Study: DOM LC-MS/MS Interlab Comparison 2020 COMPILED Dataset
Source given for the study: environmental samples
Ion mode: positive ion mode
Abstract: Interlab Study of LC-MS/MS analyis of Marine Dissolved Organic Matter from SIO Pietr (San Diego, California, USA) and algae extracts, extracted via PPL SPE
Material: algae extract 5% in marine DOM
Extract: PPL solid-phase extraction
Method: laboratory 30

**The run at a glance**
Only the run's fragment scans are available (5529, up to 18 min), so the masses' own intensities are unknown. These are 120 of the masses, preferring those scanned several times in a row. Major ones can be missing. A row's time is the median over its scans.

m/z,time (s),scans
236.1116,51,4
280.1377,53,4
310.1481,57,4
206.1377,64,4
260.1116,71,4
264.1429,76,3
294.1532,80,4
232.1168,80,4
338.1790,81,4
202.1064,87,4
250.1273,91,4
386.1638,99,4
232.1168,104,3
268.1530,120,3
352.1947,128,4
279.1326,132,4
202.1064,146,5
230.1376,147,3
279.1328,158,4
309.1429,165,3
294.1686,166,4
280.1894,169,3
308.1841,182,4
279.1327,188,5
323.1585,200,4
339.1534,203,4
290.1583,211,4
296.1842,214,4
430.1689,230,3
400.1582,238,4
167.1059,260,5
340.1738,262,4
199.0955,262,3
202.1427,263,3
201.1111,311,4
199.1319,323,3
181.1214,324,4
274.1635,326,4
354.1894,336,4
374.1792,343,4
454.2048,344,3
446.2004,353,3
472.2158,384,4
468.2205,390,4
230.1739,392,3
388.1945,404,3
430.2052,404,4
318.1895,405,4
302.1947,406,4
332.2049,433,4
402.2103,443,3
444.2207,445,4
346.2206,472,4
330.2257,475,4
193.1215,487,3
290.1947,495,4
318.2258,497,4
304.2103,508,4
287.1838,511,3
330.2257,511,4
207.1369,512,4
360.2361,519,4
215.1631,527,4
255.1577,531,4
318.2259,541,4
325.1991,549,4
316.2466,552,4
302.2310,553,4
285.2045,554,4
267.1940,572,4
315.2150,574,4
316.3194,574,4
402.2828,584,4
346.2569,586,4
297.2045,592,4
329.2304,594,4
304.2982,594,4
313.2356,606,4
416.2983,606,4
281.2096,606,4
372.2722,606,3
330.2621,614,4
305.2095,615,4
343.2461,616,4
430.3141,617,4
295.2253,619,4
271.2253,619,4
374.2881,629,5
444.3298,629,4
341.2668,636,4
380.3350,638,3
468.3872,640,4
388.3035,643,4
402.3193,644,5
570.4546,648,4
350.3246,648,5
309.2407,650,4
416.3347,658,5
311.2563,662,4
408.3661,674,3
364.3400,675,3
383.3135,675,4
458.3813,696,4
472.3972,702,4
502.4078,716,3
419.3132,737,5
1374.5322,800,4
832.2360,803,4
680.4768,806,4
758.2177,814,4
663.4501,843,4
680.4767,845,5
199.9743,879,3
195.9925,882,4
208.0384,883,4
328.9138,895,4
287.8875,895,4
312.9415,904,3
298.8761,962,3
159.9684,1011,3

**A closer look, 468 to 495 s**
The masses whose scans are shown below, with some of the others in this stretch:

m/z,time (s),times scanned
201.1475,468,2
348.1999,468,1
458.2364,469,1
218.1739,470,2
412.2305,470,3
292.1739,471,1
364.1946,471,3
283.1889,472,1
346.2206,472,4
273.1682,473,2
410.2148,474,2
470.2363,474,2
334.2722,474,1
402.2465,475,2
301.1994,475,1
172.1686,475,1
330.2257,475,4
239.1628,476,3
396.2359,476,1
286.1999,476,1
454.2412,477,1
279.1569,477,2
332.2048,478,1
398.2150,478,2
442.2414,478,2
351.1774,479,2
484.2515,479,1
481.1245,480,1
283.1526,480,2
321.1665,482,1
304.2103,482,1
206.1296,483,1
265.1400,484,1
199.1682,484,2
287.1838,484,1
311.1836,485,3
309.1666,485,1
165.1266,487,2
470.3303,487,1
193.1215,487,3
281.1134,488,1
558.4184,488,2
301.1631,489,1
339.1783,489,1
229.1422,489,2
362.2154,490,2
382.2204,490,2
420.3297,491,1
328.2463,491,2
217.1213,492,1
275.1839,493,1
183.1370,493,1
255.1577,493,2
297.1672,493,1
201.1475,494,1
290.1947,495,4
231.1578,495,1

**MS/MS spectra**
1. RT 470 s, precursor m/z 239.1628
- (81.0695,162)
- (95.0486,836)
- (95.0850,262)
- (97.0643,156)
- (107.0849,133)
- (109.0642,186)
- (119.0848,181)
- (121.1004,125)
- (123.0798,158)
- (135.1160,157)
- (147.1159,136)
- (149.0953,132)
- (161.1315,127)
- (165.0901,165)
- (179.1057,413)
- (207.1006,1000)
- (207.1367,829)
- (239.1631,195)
C14H23O3+; most likely C14H22O3 as [M+H]+. No structure assigned.
Fragment ions: m/z 81.0695 C6H9+ loss of C8H14O3 | m/z 95.0486 C6H7O+ loss of C8H16O2 | m/z 95.0850 C7H11+ loss of C7H12O3 | m/z 97.0643 C6H9O+ loss of C8H14O2 | m/z 107.0849 C8H11+ loss of C6H12O3 | m/z 109.0642 C7H9O+ loss of C7H14O2 | m/z 119.0848 C9H11+ loss of C5H12O3 | m/z 121.1004 C9H13+ loss of C5H10O3 | m/z 123.0798 C8H11O+ loss of C6H12O2 | m/z 135.1160 C10H15+ loss of C4H8O3 | m/z 147.1159 C11H15+ loss of C3H8O3 | m/z 149.0953 C10H13O+ loss of C4H10O2 | m/z 161.1315 C12H17+ loss of C2H6O3 | m/z 165.0901 C10H13O2+ loss of C4H10O | m/z 179.1057 C11H15O2+ loss of C3H8O | m/z 207.1367 C13H19O2+ loss of CH4O | m/z 239.1631 C14H23O3+ (precursor)

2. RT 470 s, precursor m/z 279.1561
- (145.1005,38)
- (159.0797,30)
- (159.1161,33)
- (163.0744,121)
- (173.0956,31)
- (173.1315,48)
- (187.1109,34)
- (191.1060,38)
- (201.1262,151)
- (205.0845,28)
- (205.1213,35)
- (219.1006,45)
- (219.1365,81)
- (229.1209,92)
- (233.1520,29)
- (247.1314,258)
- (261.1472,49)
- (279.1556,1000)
Ion formula probably C14H24NaO4+. This ion alone may not settle the call.

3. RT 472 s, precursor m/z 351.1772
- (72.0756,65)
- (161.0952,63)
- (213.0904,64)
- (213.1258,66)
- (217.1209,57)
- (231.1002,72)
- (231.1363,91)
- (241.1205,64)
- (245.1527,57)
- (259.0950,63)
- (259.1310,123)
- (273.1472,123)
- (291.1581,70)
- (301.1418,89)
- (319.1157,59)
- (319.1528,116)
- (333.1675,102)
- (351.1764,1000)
C19H27O6+; most likely C19H26O6 as [M+H]+. No structure assigned.
Fragment ions: m/z 161.0952 C11H13O+ loss of C8H14O5 | m/z 213.1258 C15H17O+ loss of C4H10O5 | m/z 217.1209 C14H17O2+ loss of C5H10O4 | m/z 231.1002 C14H15O3+ loss of C5H12O3 | m/z 231.1363 C15H19O2+ loss of C4H8O4 | m/z 241.1205 C16H17O2+ | m/z 245.1527 C16H21O2+ loss of C3H6O4 | m/z 259.1310 C16H19O3+ loss of C3H8O3 | m/z 273.1472 C17H21O3+ loss of C2H6O3 | m/z 291.1581 C17H23O4+ loss of C2H4O2 | m/z 301.1418 C18H21O4+ | m/z 319.1528 C18H23O5+ loss of CH4O | m/z 333.1675 C19H25O5+ loss of H2O | m/z 351.1764 C19H27O6+ (precursor)

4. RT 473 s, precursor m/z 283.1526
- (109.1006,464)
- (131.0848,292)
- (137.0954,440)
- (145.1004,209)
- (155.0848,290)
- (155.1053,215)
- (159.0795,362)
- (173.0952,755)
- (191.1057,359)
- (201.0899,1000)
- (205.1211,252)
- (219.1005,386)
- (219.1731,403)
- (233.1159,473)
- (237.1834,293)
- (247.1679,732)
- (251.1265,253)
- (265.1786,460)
C15H23O5+; most likely C15H22O5 as [M+H]+. No structure assigned.
Fragment ions: m/z 109.1006 C8H13+ loss of C7H10O5 | m/z 131.0848 C10H11+ loss of C5H12O5 | m/z 137.0954 C9H13O+ loss of C6H10O4 | m/z 145.1004 C11H13+ loss of C4H10O5 | m/z 155.0848 C12H11+ | m/z 155.1053 C9H15O2+ loss of C6H8O3 | m/z 173.0952 C12H13O+ | m/z 191.1057 C12H15O2+ loss of C3H8O3 | m/z 201.0899 C13H13O2+ | m/z 205.1211 C13H17O2+ loss of C2H6O3 | m/z 219.1005 C13H15O3+ | m/z 233.1159 C14H17O3+ | m/z 251.1265 C14H19O4+ loss of CH4O

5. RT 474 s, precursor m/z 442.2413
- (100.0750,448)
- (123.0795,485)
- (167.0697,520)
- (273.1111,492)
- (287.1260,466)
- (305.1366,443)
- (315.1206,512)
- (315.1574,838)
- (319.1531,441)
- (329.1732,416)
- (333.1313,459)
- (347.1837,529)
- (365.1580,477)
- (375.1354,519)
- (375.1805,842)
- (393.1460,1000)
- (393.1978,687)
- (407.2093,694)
Composition C22H36NO8+; not identified further.

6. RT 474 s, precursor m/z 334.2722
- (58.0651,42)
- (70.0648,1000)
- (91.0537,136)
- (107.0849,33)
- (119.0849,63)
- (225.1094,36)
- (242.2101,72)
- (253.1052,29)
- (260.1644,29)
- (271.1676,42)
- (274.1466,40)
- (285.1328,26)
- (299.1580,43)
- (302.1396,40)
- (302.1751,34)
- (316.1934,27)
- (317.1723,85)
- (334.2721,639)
C21H36NO2+; most likely C21H35NO2 as [M+H]+. No structure assigned.
Fragment ions: m/z 58.0651 C3H8N+ | m/z 70.0648 C4H8N+ | m/z 91.0537 C7H7+ | m/z 119.0849 C9H11+ | m/z 242.2101 C14H28NO2+ loss of C7H8 | m/z 334.2721 C21H36NO2+ (precursor)

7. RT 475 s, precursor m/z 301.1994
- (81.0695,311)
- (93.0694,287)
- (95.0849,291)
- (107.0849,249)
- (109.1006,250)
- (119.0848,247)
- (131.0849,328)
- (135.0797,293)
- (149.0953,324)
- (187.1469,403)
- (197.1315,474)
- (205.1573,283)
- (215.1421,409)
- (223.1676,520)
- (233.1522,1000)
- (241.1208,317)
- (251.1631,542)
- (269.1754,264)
C16H29O5+; most likely C16H28O5 as [M+H]+. No structure assigned.
Fragment ions: m/z 81.0695 C6H9+ | m/z 93.0694 C7H9+ | m/z 95.0849 C7H11+ | m/z 107.0849 C8H11+ loss of C8H18O5 | m/z 109.1006 C8H13+ loss of C8H16O5 | m/z 119.0848 C9H11+ | m/z 131.0849 C10H11+ | m/z 135.0797 C9H11O+ | m/z 149.0953 C10H13O+ | m/z 187.1469 C14H19+ | m/z 197.1315 C15H17+ | m/z 205.1573 C14H21O+ | m/z 215.1421 C15H19O+ | m/z 223.1676 C14H23O2+ loss of C2H6O3 | m/z 233.1522 C15H21O2+ | m/z 251.1631 C15H23O3+

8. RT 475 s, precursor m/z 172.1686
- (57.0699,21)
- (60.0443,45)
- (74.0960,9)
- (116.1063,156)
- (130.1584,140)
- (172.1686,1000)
[M+H]+ of C10H21NO, probably N,N-Dibutylacetamide, CCCCN(CCCC)C(C)=O.
Fragment ions: m/z 57.0699 C4H9+ (piece *CCCC) | m/z 60.0443 C2H6NO+ loss of C8H16 | m/z 74.0960 C4H12N+ loss of C6H10O | m/z 116.1063 C6H14NO+ (piece *N(CCCC)C(C)=O) | m/z 130.1584 C8H20N+ loss of C2H2O | m/z 172.1686 C10H22NO+ (precursor)
Possible structures for C10H21NO [M+H]+ (probability): N,N-Dibutylacetamide, CCCCN(CCCC)C(C)=O: 71% | other: 29%

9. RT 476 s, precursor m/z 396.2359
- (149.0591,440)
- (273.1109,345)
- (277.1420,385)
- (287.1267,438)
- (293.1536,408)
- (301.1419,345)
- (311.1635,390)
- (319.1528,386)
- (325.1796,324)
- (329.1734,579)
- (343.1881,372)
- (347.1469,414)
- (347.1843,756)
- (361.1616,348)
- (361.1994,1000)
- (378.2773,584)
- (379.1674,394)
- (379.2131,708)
C21H34NO6+; most likely C21H30O6 as [M+NH4]+. No structure assigned.
Fragment ions: m/z 149.0591 C9H9O2+ | m/z 277.1420 C16H21O4+ loss of C5H13NO2 | m/z 301.1419 C18H21O4+ | m/z 311.1635 C20H23O3+ | m/z 319.1528 C18H23O5+ | m/z 329.1734 C20H25O4+ | m/z 343.1881 C21H27O4+ loss of 2 H2O + NH3 | m/z 347.1843 C20H27O5+ | m/z 361.1994 C21H29O5+ loss of H2O + NH3

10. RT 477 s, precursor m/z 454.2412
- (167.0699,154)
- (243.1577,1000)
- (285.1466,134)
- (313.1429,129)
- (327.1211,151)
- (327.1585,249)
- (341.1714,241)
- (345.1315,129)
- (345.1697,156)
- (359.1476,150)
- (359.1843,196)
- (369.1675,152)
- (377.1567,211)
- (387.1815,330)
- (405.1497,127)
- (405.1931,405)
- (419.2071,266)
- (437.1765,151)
C23H36NO8+; most likely C23H32O8 as [M+NH4]+. No structure assigned.

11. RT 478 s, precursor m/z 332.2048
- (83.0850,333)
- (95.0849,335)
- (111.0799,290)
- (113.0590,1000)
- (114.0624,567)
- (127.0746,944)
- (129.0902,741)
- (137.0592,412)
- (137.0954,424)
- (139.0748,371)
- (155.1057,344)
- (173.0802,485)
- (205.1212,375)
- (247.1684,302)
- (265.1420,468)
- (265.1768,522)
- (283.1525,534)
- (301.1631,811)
C16H30NO6+; most likely C16H26O6 as [M+NH4]+. No structure assigned. This scan alone may not settle the call.
Fragment ions: m/z 83.0850 C6H11+ | m/z 95.0849 C7H11+ | m/z 111.0799 C7H11O+ | m/z 113.0590 C6H9O2+ | m/z 127.0746 C7H11O2+ | m/z 129.0902 C7H13O2+ | m/z 137.0592 C8H9O2+ | m/z 137.0954 C9H13O+ loss of C7H17NO5 | m/z 139.0748 C8H11O2+ loss of C8H19NO4 | m/z 155.1057 C9H15O2+ loss of C7H15NO4 | m/z 173.0802 C8H13O4+ loss of C8H17NO2 | m/z 205.1212 C13H17O2+ | m/z 265.1420 C15H21O4+ | m/z 283.1525 C15H23O5+ | m/z 301.1631 C15H25O6+ loss of CH5N

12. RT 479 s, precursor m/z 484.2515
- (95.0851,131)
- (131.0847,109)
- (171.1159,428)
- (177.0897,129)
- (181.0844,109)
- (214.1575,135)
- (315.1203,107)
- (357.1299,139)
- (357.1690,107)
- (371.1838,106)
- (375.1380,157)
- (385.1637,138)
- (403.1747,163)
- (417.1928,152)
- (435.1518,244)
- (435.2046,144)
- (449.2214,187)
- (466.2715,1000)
Ion formula probably C24H38NO9+. The call may need more than this one scan.

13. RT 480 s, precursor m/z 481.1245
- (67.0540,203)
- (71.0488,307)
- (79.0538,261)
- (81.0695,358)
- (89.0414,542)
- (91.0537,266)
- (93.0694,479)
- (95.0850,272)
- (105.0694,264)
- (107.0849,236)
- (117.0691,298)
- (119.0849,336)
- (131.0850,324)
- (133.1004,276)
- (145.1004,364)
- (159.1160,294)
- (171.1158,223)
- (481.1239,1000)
Formula candidates: C21H25N2O9S+, score 0.10; C21H30BrN4O2S+, score 0.09. Low-mass fragments fit 171.1158 C13H15+, 159.1160 C12H15+, 145.1004 C11H13+, 133.1004 C10H13+, 131.0850 C10H11+, 119.0849 C9H11+, 117.0691 C9H9+, 107.0849 C8H11+, 105.0694 C8H9+, 95.0850 C7H11+, 93.0694 C7H9+, 91.0537 C7H7+, 81.0695 C6H9+, 79.0538 C6H7+, 71.0488 C4H7O+, 67.0540 C5H7+.

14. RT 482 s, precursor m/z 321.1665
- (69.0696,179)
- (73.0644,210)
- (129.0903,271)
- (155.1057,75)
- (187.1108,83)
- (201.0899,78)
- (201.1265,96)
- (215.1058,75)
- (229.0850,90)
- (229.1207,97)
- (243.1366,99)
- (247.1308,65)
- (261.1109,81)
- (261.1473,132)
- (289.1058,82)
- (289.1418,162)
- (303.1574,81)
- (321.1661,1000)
Low-mass fragments fit 155.1057 C9H15O2+, 129.0903 C7H13O2+, 73.0644 C4H9O+, 69.0696 C5H9+.

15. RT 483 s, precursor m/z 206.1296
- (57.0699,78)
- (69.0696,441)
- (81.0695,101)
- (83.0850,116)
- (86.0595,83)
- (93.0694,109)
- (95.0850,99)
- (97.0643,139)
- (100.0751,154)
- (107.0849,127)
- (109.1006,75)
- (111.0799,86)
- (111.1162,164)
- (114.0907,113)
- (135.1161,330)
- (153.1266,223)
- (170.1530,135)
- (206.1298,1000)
Neutral losses: HCl to 170.1530. Low-mass fragments fit 170.1530 C10H20NO+, 153.1266 C10H17O+, 135.1161 C10H15+, 114.0907 C6H12NO+, 111.1162 C8H15+, 111.0799 C7H11O+, 109.1006 C8H13+, 107.0849 C8H11+, 100.0751 C5H10NO+, 97.0643 C6H9O+, 95.0850 C7H11+, 93.0694 C7H9+, 86.0595 C4H8NO+, 83.0850 C6H11+, 81.0695 C6H9+, 69.0696 C5H9+, 57.0699 C4H9+.

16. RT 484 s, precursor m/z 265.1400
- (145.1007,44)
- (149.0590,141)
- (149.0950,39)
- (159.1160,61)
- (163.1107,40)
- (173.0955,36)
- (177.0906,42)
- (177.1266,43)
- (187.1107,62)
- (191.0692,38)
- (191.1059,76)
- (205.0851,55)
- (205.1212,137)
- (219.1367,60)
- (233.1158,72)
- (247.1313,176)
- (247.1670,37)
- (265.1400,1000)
No annotation.

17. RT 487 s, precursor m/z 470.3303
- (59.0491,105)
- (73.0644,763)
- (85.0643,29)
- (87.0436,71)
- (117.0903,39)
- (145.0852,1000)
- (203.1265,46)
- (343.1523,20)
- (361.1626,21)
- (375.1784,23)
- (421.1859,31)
C22H48NO9+; most likely C22H44O9 as [M+NH4]+. No structure assigned.
Fragment ions: m/z 59.0491 C3H7O+ | m/z 73.0644 C4H9O+ | m/z 87.0436 C4H7O2+ | m/z 145.0852 C7H13O3+ | m/z 203.1265 C10H19O4+

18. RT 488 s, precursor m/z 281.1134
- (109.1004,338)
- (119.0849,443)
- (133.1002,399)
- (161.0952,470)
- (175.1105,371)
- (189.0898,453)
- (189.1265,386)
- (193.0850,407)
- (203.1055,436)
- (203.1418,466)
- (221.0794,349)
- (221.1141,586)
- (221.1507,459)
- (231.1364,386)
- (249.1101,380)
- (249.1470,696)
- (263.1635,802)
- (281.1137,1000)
Low-mass fragments fit 133.1002 C10H13+, 119.0849 C9H11+, 109.1004 C8H13+.

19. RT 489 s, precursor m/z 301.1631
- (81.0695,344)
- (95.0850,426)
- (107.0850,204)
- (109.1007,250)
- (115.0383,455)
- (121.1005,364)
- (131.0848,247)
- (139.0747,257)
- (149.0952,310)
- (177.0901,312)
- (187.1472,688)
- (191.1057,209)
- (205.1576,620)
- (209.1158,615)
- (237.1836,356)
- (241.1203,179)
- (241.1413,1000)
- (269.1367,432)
C15H25O6+; most likely C15H24O6 as [M+H]+. No structure assigned.
Fragment ions: m/z 81.0695 C6H9+ | m/z 95.0850 C7H11+ | m/z 107.0850 C8H11+ loss of C7H14O6 | m/z 109.1007 C8H13+ loss of C7H12O6 | m/z 115.0383 C5H7O3+ loss of C10H18O3 | m/z 121.1005 C9H13+ loss of C6H12O6 | m/z 131.0848 C10H11+ | m/z 139.0747 C8H11O2+ loss of C7H14O4 | m/z 149.0952 C10H13O+ loss of C5H12O5 | m/z 187.1472 C14H19+ | m/z 191.1057 C12H15O2+ | m/z 205.1576 C14H21O+ loss of CH4O5 | m/z 209.1158 C12H17O3+ loss of C3H8O3 | m/z 241.1413 C13H21O4+ loss of C2H4O2 | m/z 269.1367 C14H21O5+ loss of CH4O

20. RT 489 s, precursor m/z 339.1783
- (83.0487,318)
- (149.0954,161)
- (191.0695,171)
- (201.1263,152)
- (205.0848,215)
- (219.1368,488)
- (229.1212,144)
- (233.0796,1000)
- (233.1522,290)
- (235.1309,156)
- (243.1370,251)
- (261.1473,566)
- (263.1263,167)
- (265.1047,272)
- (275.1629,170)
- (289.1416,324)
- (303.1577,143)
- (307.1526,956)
C18H27O6+; most likely C18H26O6 as [M+H]+. No structure assigned.
Fragment ions: m/z 83.0487 C5H7O+ | m/z 149.0954 C10H13O+ loss of C8H14O5 | m/z 191.0695 C11H11O3+ loss of C7H16O3 | m/z 201.1263 C14H17O+ loss of C4H10O5 | m/z 205.0848 C12H13O3+ loss of C6H14O3 | m/z 219.1368 C14H19O2+ loss of C4H8O4 | m/z 229.1212 C15H17O2+ | m/z 233.1522 C15H21O2+ loss of C3H6O4 | m/z 235.1309 C14H19O3+ loss of C4H8O3 | m/z 243.1370 C16H19O2+ | m/z 261.1473 C16H21O3+ loss of C2H6O3 | m/z 263.1263 C15H19O4+ loss of C3H8O2 | m/z 265.1047 C14H17O5+ loss of C4H10O | m/z 275.1629 C17H23O3+ loss of CH2O2 + H2O | m/z 289.1416 C17H21O4+ | m/z 303.1577 C18H23O4+ loss of 2 H2O | m/z 307.1526 C17H23O5+ loss of CH4O

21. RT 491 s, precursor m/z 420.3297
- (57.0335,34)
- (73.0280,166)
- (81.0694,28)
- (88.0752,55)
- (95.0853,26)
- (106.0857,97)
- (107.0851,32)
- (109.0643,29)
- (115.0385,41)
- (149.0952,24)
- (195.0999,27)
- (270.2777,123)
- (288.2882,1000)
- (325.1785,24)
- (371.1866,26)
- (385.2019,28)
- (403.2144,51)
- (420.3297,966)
Ion formula probably C22H46NO6+.
Fragment ions: m/z 73.0280 C3H5O2+ | m/z 88.0752 C4H10NO+ | m/z 106.0857 C4H12NO2+ | m/z 115.0385 C5H7O3+ | m/z 270.2777 C17H36NO+ loss of C5H10O5 | m/z 288.2882 C17H38NO2+ loss of C5H8O4 | m/z 420.3297 C22H46NO6+ (precursor)

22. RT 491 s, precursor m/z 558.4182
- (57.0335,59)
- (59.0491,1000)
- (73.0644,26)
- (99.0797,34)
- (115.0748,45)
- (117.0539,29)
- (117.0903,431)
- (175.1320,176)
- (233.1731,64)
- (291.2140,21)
[M+NH4]+ of C27H56O10, probably PPG (9), CC(O)COC(C)COC(C)COC(C)COC(C)COC(C)COC(C)COC(C)COC(C)CO. Class: Organooxygen compounds.
Fragment ions: m/z 57.0335 C3H5O+ | m/z 59.0491 C3H7O+ | m/z 115.0748 C6H11O2+ | m/z 117.0903 C6H13O2+ | m/z 175.1320 C9H19O3+ | m/z 233.1731 C12H25O4+
Possible structures for C27H56O10 [M+NH4]+ (probability): PPG (9), CC(O)COC(C)COC(C)COC(C)COC(C)COC(C)COC(C)COC(C)COC(C)CO: 89% | other: 11%

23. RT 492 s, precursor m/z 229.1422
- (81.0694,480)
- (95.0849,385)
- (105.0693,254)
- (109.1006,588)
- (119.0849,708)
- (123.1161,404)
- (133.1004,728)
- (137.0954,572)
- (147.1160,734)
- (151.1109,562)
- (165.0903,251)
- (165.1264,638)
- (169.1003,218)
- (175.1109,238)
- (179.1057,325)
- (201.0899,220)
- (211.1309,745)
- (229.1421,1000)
C12H21O4+; most likely C12H20O4 as [M+H]+. No structure assigned.
Fragment ions: m/z 81.0694 C6H9+ loss of C6H12O4 | m/z 95.0849 C7H11+ loss of C5H10O4 | m/z 105.0693 C8H9+ | m/z 109.1006 C8H13+ loss of C4H8O4 | m/z 119.0849 C9H11+ | m/z 123.1161 C9H15+ loss of C3H6O4 | m/z 133.1004 C10H13+ | m/z 137.0954 C9H13O+ loss of C3H8O3 | m/z 147.1160 C11H15+ | m/z 151.1109 C10H15O+ loss of C2H6O3 | m/z 165.0903 C10H13O2+ | m/z 165.1264 C11H17O+ loss of CH2O2 + H2O | m/z 175.1109 C12H15O+ loss of 3 H2O | m/z 179.1057 C11H15O2+ | m/z 211.1309 C12H19O3+ loss of H2O | m/z 229.1421 C12H21O4+ (precursor)

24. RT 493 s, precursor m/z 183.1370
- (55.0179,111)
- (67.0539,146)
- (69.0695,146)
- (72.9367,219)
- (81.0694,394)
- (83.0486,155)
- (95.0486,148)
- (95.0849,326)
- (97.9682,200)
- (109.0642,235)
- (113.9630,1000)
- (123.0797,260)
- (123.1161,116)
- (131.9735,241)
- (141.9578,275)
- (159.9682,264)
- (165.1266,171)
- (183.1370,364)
C11H19O2+; most likely C11H18O2 as [M+H]+. No structure assigned.
Fragment ions: m/z 55.0179 C3H3O+ loss of C8H16O | m/z 67.0539 C5H7+ loss of C6H12O2 | m/z 69.0695 C5H9+ loss of C6H10O2 | m/z 81.0694 C6H9+ loss of C5H10O2 | m/z 83.0486 C5H7O+ loss of C6H12O | m/z 95.0486 C6H7O+ loss of C5H12O | m/z 95.0849 C7H11+ loss of C4H8O2 | m/z 109.0642 C7H9O+ loss of C4H10O | m/z 123.0797 C8H11O+ loss of C3H8O | m/z 123.1161 C9H15+ loss of C2H4O2 | m/z 165.1266 C11H17O+ loss of H2O | m/z 183.1370 C11H19O2+ (precursor)

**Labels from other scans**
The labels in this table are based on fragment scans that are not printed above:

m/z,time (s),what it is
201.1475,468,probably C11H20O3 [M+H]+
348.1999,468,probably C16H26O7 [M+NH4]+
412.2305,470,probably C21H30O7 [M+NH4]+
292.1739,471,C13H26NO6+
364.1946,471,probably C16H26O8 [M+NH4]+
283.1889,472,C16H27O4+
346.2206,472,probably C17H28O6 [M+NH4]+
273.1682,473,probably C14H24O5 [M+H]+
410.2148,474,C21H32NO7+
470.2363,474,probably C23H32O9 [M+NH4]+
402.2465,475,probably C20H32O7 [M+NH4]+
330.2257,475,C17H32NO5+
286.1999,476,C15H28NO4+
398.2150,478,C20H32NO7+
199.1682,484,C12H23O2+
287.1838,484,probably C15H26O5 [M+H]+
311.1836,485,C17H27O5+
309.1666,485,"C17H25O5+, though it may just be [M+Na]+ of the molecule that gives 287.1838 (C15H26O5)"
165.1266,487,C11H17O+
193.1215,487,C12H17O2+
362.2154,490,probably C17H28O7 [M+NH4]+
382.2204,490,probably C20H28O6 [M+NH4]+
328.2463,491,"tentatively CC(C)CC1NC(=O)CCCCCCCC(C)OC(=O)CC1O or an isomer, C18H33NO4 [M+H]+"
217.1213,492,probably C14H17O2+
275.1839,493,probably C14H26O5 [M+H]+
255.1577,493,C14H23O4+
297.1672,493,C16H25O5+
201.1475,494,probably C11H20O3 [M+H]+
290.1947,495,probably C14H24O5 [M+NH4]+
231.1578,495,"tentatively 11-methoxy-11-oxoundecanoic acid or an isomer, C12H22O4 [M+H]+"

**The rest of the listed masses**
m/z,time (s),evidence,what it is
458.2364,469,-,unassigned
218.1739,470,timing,probably [M+NH4]+ of the molecule that gives 201.1475 (C11H20O3)
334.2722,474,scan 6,probably C21H35NO2 [M+H]+
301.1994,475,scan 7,probably C16H28O5 [M+H]+
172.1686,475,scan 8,"likely N,N-Dibutylacetamide, C10H21NO [M+H]+, usually a lab contaminant"
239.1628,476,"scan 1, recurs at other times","probably C14H22O3 [M+H]+ (perhaps background, or a peak's tail)"
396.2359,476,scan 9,probably C21H30O6 [M+NH4]+
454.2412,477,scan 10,probably C23H32O8 [M+NH4]+
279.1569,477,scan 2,tentatively C14H24NaO4+
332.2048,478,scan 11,probably C16H26O6 [M+NH4]+
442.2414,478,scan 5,probably C22H36NO8+
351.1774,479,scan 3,probably C19H26O6 [M+H]+
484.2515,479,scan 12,tentatively C24H38NO9+
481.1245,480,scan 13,unassigned
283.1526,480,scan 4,probably C15H22O5 [M+H]+
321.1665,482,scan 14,unassigned
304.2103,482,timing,probably [M+NH4]+ of the molecule that gives 287.1838 (C15H26O5)
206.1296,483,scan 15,unassigned
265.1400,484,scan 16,unassigned
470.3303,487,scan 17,probably C22H44O9 [M+NH4]+
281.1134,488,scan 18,unassigned
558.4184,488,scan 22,"likely PPG (9), C27H56O10 [M+NH4]+, usually a lab contaminant"
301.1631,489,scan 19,probably C15H24O6 [M+H]+
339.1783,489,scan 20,probably C18H26O6 [M+H]+
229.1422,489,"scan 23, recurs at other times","probably C12H20O4 [M+H]+ (perhaps background, or a peak's tail)"
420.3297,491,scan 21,tentatively C22H46NO6+
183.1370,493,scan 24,probably C11H18O2 [M+H]+

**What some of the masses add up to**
- At 468 s, 2 masses probably come from one molecule, C11H20O3: 201.1475 [M+H]+ and 218.1739 [M+NH4]+.
- At 484 s, 2 masses probably come from one molecule, C15H26O5: 287.1838 [M+H]+ and 304.2103 [M+NH4]+.